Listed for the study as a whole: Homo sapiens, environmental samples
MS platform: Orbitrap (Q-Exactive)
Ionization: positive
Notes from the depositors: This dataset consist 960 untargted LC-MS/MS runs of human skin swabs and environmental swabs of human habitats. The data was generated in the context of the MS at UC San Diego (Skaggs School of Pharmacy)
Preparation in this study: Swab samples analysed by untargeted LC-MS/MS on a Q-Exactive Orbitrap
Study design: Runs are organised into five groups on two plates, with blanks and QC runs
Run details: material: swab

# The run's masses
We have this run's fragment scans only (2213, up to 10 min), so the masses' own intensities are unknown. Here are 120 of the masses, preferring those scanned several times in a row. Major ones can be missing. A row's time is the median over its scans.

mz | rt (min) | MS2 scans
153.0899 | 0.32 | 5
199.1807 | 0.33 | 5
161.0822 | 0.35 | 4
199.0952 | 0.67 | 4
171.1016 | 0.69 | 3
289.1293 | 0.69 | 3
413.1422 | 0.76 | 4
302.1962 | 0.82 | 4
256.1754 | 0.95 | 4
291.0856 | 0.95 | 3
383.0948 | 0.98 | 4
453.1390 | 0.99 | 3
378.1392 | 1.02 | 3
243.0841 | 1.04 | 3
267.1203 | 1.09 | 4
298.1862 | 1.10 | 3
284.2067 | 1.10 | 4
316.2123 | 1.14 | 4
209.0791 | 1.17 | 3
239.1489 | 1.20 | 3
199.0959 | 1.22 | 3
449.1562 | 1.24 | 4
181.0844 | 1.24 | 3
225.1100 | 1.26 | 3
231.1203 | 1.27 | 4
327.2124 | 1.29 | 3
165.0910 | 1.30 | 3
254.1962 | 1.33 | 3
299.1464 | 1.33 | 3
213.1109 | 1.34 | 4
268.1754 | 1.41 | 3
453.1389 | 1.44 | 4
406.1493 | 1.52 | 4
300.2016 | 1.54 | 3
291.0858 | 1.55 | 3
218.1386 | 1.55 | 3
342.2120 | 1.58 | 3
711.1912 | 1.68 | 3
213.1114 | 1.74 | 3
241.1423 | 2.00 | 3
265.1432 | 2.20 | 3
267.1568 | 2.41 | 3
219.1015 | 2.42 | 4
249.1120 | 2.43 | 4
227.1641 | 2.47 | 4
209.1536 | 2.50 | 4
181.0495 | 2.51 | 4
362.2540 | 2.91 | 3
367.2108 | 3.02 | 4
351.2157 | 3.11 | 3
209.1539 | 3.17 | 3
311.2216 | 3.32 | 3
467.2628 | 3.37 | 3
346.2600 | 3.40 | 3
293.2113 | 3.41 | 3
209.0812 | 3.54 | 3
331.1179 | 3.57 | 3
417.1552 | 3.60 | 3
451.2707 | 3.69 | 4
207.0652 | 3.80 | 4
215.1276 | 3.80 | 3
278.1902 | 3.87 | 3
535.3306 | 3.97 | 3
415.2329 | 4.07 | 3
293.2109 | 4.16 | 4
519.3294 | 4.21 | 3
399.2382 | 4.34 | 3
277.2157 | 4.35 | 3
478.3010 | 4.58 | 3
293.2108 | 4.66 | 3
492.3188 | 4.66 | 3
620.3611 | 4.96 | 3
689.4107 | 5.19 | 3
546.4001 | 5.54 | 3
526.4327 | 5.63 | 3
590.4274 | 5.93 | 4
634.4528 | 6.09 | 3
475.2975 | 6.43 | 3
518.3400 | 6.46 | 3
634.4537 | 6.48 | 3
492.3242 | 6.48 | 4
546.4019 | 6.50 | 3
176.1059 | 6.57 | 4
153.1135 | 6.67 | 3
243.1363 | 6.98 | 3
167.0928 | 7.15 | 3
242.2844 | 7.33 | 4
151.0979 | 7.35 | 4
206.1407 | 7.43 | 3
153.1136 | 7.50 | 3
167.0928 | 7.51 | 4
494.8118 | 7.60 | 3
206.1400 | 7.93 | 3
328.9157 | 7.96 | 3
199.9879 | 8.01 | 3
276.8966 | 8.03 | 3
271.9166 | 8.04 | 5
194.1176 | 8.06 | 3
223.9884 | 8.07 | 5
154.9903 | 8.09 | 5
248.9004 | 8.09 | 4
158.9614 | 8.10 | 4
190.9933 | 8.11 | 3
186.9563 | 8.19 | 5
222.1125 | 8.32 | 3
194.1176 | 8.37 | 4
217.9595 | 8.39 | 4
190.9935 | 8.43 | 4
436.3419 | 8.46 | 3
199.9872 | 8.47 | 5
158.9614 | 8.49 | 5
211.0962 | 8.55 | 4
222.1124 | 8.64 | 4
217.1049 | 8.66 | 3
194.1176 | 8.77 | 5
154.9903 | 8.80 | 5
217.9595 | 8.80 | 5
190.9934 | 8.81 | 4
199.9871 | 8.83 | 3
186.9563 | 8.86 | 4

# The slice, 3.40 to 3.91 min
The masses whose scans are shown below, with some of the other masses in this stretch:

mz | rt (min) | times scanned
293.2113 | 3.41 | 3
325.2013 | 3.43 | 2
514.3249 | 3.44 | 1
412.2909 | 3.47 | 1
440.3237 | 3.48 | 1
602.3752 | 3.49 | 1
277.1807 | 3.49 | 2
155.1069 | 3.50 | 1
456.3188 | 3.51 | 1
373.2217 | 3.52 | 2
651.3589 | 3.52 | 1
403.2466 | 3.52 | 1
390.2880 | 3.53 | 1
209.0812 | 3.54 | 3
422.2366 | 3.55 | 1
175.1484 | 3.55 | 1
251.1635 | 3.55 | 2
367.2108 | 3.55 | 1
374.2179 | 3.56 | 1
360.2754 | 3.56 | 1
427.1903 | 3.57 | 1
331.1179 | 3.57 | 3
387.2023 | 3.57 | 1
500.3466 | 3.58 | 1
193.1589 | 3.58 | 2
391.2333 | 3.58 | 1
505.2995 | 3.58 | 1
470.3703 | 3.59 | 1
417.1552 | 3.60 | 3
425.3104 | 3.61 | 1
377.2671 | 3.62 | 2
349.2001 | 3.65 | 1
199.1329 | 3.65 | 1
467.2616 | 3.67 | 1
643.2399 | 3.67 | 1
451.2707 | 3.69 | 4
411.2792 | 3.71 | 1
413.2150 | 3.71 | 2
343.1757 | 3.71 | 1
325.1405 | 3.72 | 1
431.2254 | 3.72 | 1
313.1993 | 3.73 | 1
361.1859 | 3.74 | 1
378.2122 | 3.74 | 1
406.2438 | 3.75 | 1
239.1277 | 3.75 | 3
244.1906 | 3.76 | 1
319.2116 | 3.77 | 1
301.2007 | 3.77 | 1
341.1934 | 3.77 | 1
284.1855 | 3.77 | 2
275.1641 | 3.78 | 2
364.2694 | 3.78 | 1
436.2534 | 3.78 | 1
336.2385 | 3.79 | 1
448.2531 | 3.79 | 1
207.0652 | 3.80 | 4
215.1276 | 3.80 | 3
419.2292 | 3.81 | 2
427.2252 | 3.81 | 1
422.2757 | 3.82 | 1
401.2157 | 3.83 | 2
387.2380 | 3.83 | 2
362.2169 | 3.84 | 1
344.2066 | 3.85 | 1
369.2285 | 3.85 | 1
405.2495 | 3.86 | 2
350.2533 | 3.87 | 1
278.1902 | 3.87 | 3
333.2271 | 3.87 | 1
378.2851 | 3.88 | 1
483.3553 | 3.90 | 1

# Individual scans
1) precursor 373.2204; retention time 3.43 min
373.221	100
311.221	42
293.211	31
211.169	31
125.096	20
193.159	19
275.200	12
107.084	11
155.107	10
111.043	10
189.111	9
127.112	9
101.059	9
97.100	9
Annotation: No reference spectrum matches. Formula candidates: C19H33O7+, score 0.14. Losses from the precursor: C6H10O5 to 211.169, C6H12O6 to 193.159.

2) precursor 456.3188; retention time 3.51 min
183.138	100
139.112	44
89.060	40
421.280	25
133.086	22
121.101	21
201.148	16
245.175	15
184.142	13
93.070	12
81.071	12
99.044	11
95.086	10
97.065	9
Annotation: Likely formula C21H42O9 ([M+NH4]+, ion C21H46NO9+). Confidence 0.96.
Assigned peaks: m/z 81.071 C6H9+; m/z 89.060 C4H9O2+; m/z 93.070 C7H9+; m/z 95.086 C7H11+; m/z 97.065 C6H9O+; m/z 99.044 C5H7O2+; m/z 121.101 C9H13+; m/z 139.112 C9H15O+; m/z 183.138 C11H19O2+; m/z 201.148 C11H21O3+; m/z 245.175 C13H25O4+; m/z 421.280 C21H41O8+ (H2O + NH3 lost)
Chance of each structure for C21H42O9 [M+NH4]+: O=C(CCCCCCCCO)OCCOCCOCCOCCOCCOCCO (in silico), p=0.07; O=C(O)CCCCCCCCOCCOCCOCCOCCOCCOCCO (in silico), p=0.03; none of these, p=0.90

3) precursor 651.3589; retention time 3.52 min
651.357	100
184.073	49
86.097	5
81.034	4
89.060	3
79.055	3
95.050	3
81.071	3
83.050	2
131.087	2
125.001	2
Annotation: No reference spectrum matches. No confident formula. Low-mass fragments fit 95.050 C6H7O+, 89.060 C4H9O2+, 86.097 C5H12N+, 81.034 C5H5O+, 79.055 C6H7+.

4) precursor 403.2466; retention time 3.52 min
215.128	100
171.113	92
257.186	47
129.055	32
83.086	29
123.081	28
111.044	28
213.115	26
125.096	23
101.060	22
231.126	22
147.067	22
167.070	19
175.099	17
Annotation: Ion formula probably C24H35O5+. This scan alone may not settle the call. Confidence 0.65.
Assigned peaks: m/z 83.086 C6H11+; m/z 101.060 C5H9O2+; m/z 111.044 C6H7O2+; m/z 129.055 C6H9O3+; m/z 167.070 C9H11O3+; m/z 215.128 C11H19O4+

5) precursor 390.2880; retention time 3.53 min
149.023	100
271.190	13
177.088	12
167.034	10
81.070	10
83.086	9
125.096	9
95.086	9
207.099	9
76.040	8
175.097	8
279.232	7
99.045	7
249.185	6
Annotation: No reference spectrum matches. No confident formula. Low-mass fragments fit 99.045 C5H7O2+, 95.086 C7H11+, 83.086 C6H11+, 81.070 C6H9+, 76.040 C2H6NO2+.

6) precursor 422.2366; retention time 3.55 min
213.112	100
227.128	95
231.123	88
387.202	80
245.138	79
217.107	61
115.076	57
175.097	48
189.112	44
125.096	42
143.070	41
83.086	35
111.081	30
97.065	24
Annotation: Ion formula probably C19H36NO9+.
Assigned peaks: m/z 83.086 C6H11+; m/z 97.065 C6H9O+; m/z 111.081 C7H11O+; m/z 115.076 C6H11O2+; m/z 143.070 C7H11O3+; m/z 175.097 C8H15O4+; m/z 189.112 C9H17O4+; m/z 213.112 C11H17O4+; m/z 217.107 C10H17O5+; m/z 227.128 C12H19O4+; m/z 231.123 C11H19O5+; m/z 245.138 C12H21O5+; m/z 387.202 C19H31O8+ (H2O + NH3 lost)

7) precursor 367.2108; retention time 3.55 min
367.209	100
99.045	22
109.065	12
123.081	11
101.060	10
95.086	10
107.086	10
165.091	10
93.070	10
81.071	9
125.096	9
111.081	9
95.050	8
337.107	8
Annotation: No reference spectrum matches. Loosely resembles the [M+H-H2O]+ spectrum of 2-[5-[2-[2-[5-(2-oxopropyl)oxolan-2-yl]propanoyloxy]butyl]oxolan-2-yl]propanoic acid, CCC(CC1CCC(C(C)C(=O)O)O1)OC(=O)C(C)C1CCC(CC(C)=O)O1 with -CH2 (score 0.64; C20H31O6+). Formula candidates: C20H31O6+, score 0.72. Under C20H31O6+: assigned product ions: 165.091 C10H13O2+, 111.081 C7H11O+, 109.065 C7H9O+, 107.086 C8H11+, 101.060 C5H9O2+, 99.045 C5H7O2+, 95.086 C7H11+, 95.050 C6H7O+, 93.070 C7H9+, 81.071 C6H9+.

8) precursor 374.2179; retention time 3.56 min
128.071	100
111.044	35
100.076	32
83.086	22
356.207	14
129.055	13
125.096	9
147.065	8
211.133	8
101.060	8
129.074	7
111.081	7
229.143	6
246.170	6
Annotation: Ion C18H32NO7+; neutral C18H31NO7, RDBE 4; structure open.
Assigned peaks: m/z 83.086 C6H11+; m/z 100.076 C5H10NO+; m/z 101.060 C5H9O2+; m/z 111.044 C6H7O2+; m/z 111.081 C7H11O+; m/z 128.071 C6H10NO2+; m/z 129.055 C6H9O3+; m/z 147.065 C6H11O4+; m/z 211.133 C12H19O3+; m/z 229.143 C12H21O4+; m/z 246.170 C12H24NO4+; m/z 356.207 C18H30NO6+ (H2O lost)

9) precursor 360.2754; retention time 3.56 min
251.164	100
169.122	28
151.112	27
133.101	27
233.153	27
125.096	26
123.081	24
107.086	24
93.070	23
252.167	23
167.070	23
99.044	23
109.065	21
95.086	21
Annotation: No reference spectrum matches. Formula candidates: C19H38NO5+, score 0.37. Low-mass fragments fit 109.065 C7H9O+, 107.086 C8H11+, 99.044 C5H7O2+, 95.086 C7H11+, 93.070 C7H9+.

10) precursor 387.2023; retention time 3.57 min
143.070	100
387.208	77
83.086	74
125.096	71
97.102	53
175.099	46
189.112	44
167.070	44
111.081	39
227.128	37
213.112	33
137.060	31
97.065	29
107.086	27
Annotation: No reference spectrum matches. Formula candidates: C20H27N4O4+, score 0.41; C19H31O8+, score 0.27. Low-mass fragments fit 111.081 C7H11O+, 107.086 C8H11+, 97.102 C7H13+, 97.065 C6H9O+, 83.086 C6H11+.

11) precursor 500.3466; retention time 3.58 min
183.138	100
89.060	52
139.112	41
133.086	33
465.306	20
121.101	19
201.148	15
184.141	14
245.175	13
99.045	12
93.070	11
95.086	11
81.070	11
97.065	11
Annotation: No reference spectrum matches. No confident formula. Low-mass fragments fit 121.101 C9H13+, 99.045 C5H7O2+, 97.065 C6H9O+, 95.086 C7H11+, 93.070 C7H9+, 89.060 C4H9O2+, 81.070 C6H9+.

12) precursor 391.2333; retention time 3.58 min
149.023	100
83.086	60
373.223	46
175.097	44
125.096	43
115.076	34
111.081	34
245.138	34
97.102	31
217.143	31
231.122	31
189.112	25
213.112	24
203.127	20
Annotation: Ion formula probably C19H35O8+.
Assigned peaks: m/z 83.086 C6H11+; m/z 97.102 C7H13+; m/z 111.081 C7H11O+; m/z 115.076 C6H11O2+; m/z 149.023 C8H5O3+; m/z 175.097 C8H15O4+; m/z 189.112 C9H17O4+; m/z 203.127 C10H19O4+; m/z 213.112 C11H17O4+; m/z 217.143 C11H21O4+; m/z 231.122 C11H19O5+; m/z 245.138 C12H21O5+; m/z 373.223 C19H33O7+ (H2O lost)

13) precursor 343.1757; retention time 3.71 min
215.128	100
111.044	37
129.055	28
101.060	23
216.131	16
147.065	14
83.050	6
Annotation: Composition C17H27O7+; not identified further. Confidence 0.96.
Assigned peaks: m/z 83.050 C5H7O+; m/z 101.060 C5H9O2+; m/z 111.044 C6H7O2+; m/z 129.055 C6H9O3+; m/z 147.065 C6H11O4+; m/z 215.128 C11H19O4+

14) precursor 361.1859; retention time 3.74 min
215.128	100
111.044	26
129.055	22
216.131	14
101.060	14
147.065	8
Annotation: Likely formula C17H28O8 ([M+H]+, ion C17H29O8+). Confidence 0.97.
Assigned peaks: m/z 101.060 C5H9O2+; m/z 111.044 C6H7O2+; m/z 129.055 C6H9O3+; m/z 147.065 C6H11O4+; m/z 215.128 C11H19O4+
Chance of each structure for C17H28O8 [M+H]+: CC(C)(COC(=O)CCCCC(=O)O)COC(=O)CCCCC(=O)O, p=0.46; 6-[5-(5-carboxypentanoyloxy)pentoxy]-6-oxohexanoic acid, O=C(O)CCCCC(=O)OCCCCCOC(=O)CCCCC(=O)O, p=0.10; 6-[3-(5-carboxypentanoyloxy)pentoxy]-6-oxohexanoic acid, CCC(CCOC(=O)CCCCC(=O)O)OC(=O)CCCCC(=O)O, p=0.09; 6-[2-(5-carboxypentanoyloxy)pentoxy]-6-oxohexanoic acid, CCCC(COC(=O)CCCCC(=O)O)OC(=O)CCCCC(=O)O, p=0.05; 6-[4-(5-carboxypentanoyloxy)pentoxy]-6-oxohexanoic acid, CC(CCCOC(=O)CCCCC(=O)O)OC(=O)CCCCC(=O)O, p=0.04; none of these, p=0.26

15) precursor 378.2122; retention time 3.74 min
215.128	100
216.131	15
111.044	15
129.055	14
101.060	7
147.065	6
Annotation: Elutes with scan 14, and together they fit one molecule, C17H28O8, as [M+H]+ there and [M+NH4]+ here. So this ion is probably C17H32NO8+.
Assigned peaks: m/z 101.060 C5H9O2+; m/z 111.044 C6H7O2+; m/z 129.055 C6H9O3+; m/z 147.065 C6H11O4+; m/z 215.128 C11H19O4+
Chance of each structure for C17H28O8 [M+NH4]+: CC(C)(COC(=O)CCCCC(=O)O)COC(=O)CCCCC(=O)O, p=0.48; 6-[5-(5-carboxypentanoyloxy)pentoxy]-6-oxohexanoic acid, O=C(O)CCCCC(=O)OCCCCCOC(=O)CCCCC(=O)O, p=0.11; 6-[3-(5-carboxypentanoyloxy)pentoxy]-6-oxohexanoic acid, CCC(CCOC(=O)CCCCC(=O)O)OC(=O)CCCCC(=O)O, p=0.06; 6-[4-(5-carboxypentanoyloxy)pentoxy]-6-oxohexanoic acid, CC(CCCOC(=O)CCCCC(=O)O)OC(=O)CCCCC(=O)O, p=0.05; 6-[2-(5-carboxypentanoyloxy)pentoxy]-6-oxohexanoic acid, CCCC(COC(=O)CCCCC(=O)O)OC(=O)CCCCC(=O)O, p=0.04; none of these, p=0.26

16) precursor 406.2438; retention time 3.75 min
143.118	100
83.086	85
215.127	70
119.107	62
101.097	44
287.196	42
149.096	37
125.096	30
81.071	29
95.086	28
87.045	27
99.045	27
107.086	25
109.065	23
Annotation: Likely formula C19H32O8 ([M+NH4]+, ion C19H36NO8+). This scan alone may not settle the call. Confidence 0.85.
Assigned peaks: m/z 81.071 C6H9+; m/z 83.086 C6H11+; m/z 87.045 C4H7O2+; m/z 95.086 C7H11+; m/z 99.045 C5H7O2+; m/z 101.097 C6H13O+; m/z 107.086 C8H11+; m/z 109.065 C7H9O+; m/z 119.107 C6H15O2+; m/z 149.096 C10H13O+; m/z 215.127 C11H19O4+

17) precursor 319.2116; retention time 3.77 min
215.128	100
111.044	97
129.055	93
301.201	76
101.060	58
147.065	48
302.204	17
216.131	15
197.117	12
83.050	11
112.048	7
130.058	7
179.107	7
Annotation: Likely formula C16H30O6 ([M+H]+, ion C16H31O6+). Confidence 1.00. Class: Fatty Acyls.
Assigned peaks: m/z 83.050 C5H7O+; m/z 101.060 C5H9O2+; m/z 111.044 C6H7O2+; m/z 129.055 C6H9O3+; m/z 147.065 C6H11O4+; m/z 215.128 C11H19O4+; m/z 301.201 C16H29O5+ (H2O lost)
Chance of each structure for C16H30O6 [M+H]+: bis(3-hydroxy-2,2-dimethylpropyl) hexanedioate, CC(C)(CO)COC(=O)CCCCC(=O)OCC(C)(C)CO, p=0.21; bis(5-hydroxypentyl) hexanedioate, O=C(CCCCC(=O)OCCCCCO)OCCCCCO, p=0.05; none of these, p=0.74

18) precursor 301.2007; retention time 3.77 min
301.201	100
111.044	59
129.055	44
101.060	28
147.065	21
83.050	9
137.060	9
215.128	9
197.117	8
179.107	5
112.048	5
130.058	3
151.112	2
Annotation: Elutes with scan 17, and the two masses fit one molecule, C16H30O6, as [M+H]+ there and [M+H-H2O]+ here. The ion is then C16H29O5+.
Assigned peaks: m/z 83.050 C5H7O+; m/z 101.060 C5H9O2+; m/z 111.044 C6H7O2+; m/z 129.055 C6H9O3+; m/z 137.060 C8H9O2+; m/z 147.065 C6H11O4+; m/z 151.112 C10H15O+; m/z 197.117 C11H17O3+; m/z 215.128 C11H19O4+ (C5H10O lost); m/z 301.201 precursor

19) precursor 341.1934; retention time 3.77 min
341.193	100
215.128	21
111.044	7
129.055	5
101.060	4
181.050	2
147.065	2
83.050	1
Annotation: Appears at about the same time as scan 17, and together they fit one molecule, C16H30O6, as [M+H]+ there and [M+Na]+ here. So this ion is probably C16H30NaO6+.
Assigned peaks: m/z 83.050 C5H7O+; m/z 101.060 C5H9O2+; m/z 111.044 C6H7O2+; m/z 129.055 C6H9O3+; m/z 147.065 C6H11O4+; m/z 215.128 C11H19O4+; m/z 341.193 precursor

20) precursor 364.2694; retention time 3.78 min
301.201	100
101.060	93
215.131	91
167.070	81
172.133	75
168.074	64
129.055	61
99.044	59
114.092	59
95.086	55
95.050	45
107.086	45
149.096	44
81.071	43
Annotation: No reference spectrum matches. No confident formula. Low-mass fragments fit 149.096 C10H13O+, 129.055 C6H9O3+, 114.092 C6H12NO+, 107.086 C8H11+, 101.060 C5H9O2+, 99.044 C5H7O2+, 95.086 C7H11+, 95.050 C6H7O+, 81.071 C6H9+.

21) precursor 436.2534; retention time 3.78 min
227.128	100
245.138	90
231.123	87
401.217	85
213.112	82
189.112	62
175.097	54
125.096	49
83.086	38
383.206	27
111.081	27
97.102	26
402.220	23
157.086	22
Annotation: Ion formula probably C20H38NO9+.
Assigned peaks: m/z 83.086 C6H11+; m/z 97.102 C7H13+; m/z 111.081 C7H11O+; m/z 157.086 C8H13O3+; m/z 175.097 C8H15O4+; m/z 189.112 C9H17O4+; m/z 213.112 C11H17O4+; m/z 227.128 C12H19O4+; m/z 231.123 C11H19O5+; m/z 245.138 C12H21O5+; m/z 383.206 C20H31O7+ (2 H2O + NH3 lost); m/z 401.217 C20H33O8+ (H2O + NH3 lost)

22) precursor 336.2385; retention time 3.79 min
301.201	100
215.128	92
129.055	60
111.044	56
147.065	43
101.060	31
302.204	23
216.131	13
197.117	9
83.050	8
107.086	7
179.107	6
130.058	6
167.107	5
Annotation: Comes out with scan 17, and the two masses fit one molecule, C16H30O6, as [M+H]+ there and [M+NH4]+ here. So this ion is probably C16H34NO6+.
Assigned peaks: m/z 83.050 C5H7O+; m/z 101.060 C5H9O2+; m/z 107.086 C8H11+; m/z 111.044 C6H7O2+; m/z 129.055 C6H9O3+; m/z 147.065 C6H11O4+; m/z 167.107 C10H15O2+; m/z 179.107 C11H15O2+; m/z 301.201 C16H29O5+ (H2O + NH3 lost)
Chance of each structure for C16H30O6 [M+NH4]+: bis(5-hydroxypentyl) hexanedioate, O=C(CCCCC(=O)OCCCCCO)OCCCCCO, p=0.09; bis(3-hydroxy-2,2-dimethylpropyl) hexanedioate, CC(C)(CO)COC(=O)CCCCC(=O)OCC(C)(C)CO, p=0.07; bis(4-hydroxy-2-methylbutan-2-yl) hexanedioate, CC(C)(CCO)OC(=O)CCCCC(=O)OC(C)(C)CCO, p=0.03; none of these, p=0.81

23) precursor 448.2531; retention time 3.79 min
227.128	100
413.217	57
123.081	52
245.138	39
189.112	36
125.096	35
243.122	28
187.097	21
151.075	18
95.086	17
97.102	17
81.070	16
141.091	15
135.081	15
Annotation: Ion formula probably C21H38NO9+.
Assigned peaks: m/z 81.070 C6H9+; m/z 95.086 C7H11+; m/z 97.102 C7H13+; m/z 141.091 C8H13O2+; m/z 151.075 C9H11O2+; m/z 187.097 C9H15O4+; m/z 189.112 C9H17O4+; m/z 227.128 C12H19O4+; m/z 243.122 C12H19O5+; m/z 245.138 C12H21O5+; m/z 413.217 C21H33O8+ (H2O + NH3 lost)

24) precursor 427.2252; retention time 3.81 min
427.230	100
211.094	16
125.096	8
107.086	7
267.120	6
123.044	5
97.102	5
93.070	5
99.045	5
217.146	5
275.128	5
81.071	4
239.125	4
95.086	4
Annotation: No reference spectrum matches. No confident formula. Low-mass fragments fit 123.044 C7H7O2+, 107.086 C8H11+, 99.045 C5H7O2+, 97.102 C7H13+, 95.086 C7H11+, 93.070 C7H9+, 81.071 C6H9+.

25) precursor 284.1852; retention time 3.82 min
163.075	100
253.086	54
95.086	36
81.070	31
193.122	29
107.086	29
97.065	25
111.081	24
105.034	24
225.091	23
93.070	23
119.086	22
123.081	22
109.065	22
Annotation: Likely formula C15H22O4 ([M+NH4]+, ion C15H26NO4+). Confidence 0.81.
Assigned peaks: m/z 81.070 C6H9+; m/z 93.070 C7H9+; m/z 95.086 C7H11+; m/z 97.065 C6H9O+; m/z 105.034 C7H5O+; m/z 107.086 C8H11+; m/z 109.065 C7H9O+; m/z 111.081 C7H11O+; m/z 119.086 C9H11+; m/z 193.122 C12H17O2+ (C3H9NO2 lost)

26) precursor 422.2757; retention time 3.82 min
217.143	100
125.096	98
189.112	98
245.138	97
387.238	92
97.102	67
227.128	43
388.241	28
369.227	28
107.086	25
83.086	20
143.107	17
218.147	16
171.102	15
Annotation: Ion formula probably C20H40NO8+.
Assigned peaks: m/z 83.086 C6H11+; m/z 97.102 C7H13+; m/z 107.086 C8H11+; m/z 143.107 C8H15O2+; m/z 171.102 C9H15O3+; m/z 189.112 C9H17O4+; m/z 217.143 C11H21O4+; m/z 227.128 C12H19O4+; m/z 245.138 C12H21O5+; m/z 369.227 C20H33O6+ (2 H2O + NH3 lost); m/z 387.238 C20H35O7+ (H2O + NH3 lost)

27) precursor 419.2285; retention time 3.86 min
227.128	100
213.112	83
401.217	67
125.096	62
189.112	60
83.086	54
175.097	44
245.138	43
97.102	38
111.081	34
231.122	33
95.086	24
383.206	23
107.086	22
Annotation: Ion formula probably C20H35O9+.
Assigned peaks: m/z 83.086 C6H11+; m/z 95.086 C7H11+; m/z 97.102 C7H13+; m/z 107.086 C8H11+; m/z 111.081 C7H11O+; m/z 175.097 C8H15O4+; m/z 189.112 C9H17O4+; m/z 213.112 C11H17O4+; m/z 227.128 C12H19O4+; m/z 231.122 C11H19O5+; m/z 245.138 C12H21O5+; m/z 383.206 C20H31O7+ (2 H2O lost); m/z 401.217 C20H33O8+ (H2O lost)

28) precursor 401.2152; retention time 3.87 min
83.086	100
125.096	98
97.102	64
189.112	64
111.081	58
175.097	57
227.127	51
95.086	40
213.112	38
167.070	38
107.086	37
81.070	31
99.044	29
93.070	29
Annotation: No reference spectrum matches. Formula candidates: C20H33O8+, score 0.29. Low-mass fragments fit 111.081 C7H11O+, 107.086 C8H11+, 99.044 C5H7O2+, 97.102 C7H13+, 95.086 C7H11+, 93.070 C7H9+, 83.086 C6H11+, 81.070 C6H9+.

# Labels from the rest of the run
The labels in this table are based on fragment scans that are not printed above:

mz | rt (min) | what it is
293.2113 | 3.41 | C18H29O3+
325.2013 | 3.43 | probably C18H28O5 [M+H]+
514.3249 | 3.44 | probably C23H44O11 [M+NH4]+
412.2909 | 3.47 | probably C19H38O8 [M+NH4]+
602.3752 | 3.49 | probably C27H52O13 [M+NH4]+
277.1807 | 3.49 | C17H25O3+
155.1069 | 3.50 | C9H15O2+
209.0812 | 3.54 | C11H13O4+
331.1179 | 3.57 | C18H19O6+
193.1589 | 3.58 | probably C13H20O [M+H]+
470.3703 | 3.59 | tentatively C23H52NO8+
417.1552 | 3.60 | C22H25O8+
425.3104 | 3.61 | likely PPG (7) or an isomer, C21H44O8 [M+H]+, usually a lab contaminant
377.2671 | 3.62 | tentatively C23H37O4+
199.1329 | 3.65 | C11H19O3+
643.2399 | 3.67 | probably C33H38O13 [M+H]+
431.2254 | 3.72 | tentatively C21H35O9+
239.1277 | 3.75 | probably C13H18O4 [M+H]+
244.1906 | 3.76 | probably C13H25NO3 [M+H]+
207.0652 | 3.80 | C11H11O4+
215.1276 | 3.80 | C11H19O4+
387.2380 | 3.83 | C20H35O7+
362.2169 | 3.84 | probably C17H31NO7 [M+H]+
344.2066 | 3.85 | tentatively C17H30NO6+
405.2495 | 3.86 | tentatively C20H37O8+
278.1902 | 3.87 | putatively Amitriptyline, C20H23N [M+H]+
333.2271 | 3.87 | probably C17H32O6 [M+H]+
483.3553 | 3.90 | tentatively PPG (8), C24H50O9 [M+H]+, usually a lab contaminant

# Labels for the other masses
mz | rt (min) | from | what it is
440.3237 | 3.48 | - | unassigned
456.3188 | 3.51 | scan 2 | probably C21H42O9 [M+NH4]+
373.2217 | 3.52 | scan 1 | unassigned
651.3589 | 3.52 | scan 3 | unassigned
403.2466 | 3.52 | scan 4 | tentatively C24H35O5+
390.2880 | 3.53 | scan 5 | unassigned
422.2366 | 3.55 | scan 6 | tentatively C19H36NO9+
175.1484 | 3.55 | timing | probably [M+H-H2O]+ of the molecule that gives 193.1589 (C13H20O)
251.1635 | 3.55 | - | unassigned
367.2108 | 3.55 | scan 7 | unassigned
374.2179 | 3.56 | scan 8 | C18H32NO7+
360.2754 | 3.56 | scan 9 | unassigned
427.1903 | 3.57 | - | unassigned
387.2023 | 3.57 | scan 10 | unassigned
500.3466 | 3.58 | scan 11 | unassigned
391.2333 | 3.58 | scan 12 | tentatively C19H35O8+
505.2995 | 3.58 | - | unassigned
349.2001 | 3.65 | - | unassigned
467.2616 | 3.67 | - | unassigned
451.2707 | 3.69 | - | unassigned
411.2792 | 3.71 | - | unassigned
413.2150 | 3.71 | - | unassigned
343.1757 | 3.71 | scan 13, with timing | probably [M+H-H2O]+ of the molecule that gives 361.1859 (C17H28O8)
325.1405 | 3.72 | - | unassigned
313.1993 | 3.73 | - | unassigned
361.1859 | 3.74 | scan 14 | probably C17H28O8 [M+H]+
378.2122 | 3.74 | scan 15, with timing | probably [M+NH4]+ of the molecule that gives 361.1859 (C17H28O8)
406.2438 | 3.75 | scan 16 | probably C19H32O8 [M+NH4]+
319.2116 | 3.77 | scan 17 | probably C16H30O6 [M+H]+
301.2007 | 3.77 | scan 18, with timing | probably [M+H-H2O]+ of the molecule that gives 319.2116 (C16H30O6)
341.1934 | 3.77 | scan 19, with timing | probably [M+Na]+ of the molecule that gives 319.2116 (C16H30O6)
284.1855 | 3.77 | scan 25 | probably C15H22O4 [M+NH4]+
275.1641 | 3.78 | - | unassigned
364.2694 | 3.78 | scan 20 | unassigned
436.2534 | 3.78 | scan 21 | tentatively C20H38NO9+
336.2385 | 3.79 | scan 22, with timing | probably [M+NH4]+ of the molecule that gives 319.2116 (C16H30O6)
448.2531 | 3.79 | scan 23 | tentatively C21H38NO9+
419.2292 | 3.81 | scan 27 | tentatively C20H35O9+
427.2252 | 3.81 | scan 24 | unassigned
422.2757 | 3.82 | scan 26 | tentatively C20H40NO8+
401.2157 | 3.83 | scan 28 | unassigned
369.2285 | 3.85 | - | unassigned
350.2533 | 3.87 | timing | probably [M+NH4]+ of the molecule that gives 333.2271 (C17H32O6)
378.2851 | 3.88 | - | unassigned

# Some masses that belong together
- At 3.58 min, 2 masses probably come from one molecule, C13H20O: 193.1589 [M+H]+ and 175.1484 [M+H-H2O]+.
- At 3.74 min, 3 masses probably come from one molecule, C17H28O8: 361.1859 [M+H]+, 378.2122 [M+NH4]+ and 343.1757 [M+H-H2O]+.
- At 3.77 min, 4 masses probably come from one molecule, C16H30O6: 319.2116 [M+H]+, 341.1934 [M+Na]+, 336.2385 [M+NH4]+ and 301.2007 [M+H-H2O]+.
- At 3.87 min, 2 masses probably come from one molecule, C17H32O6: 333.2271 [M+H]+ and 350.2533 [M+NH4]+.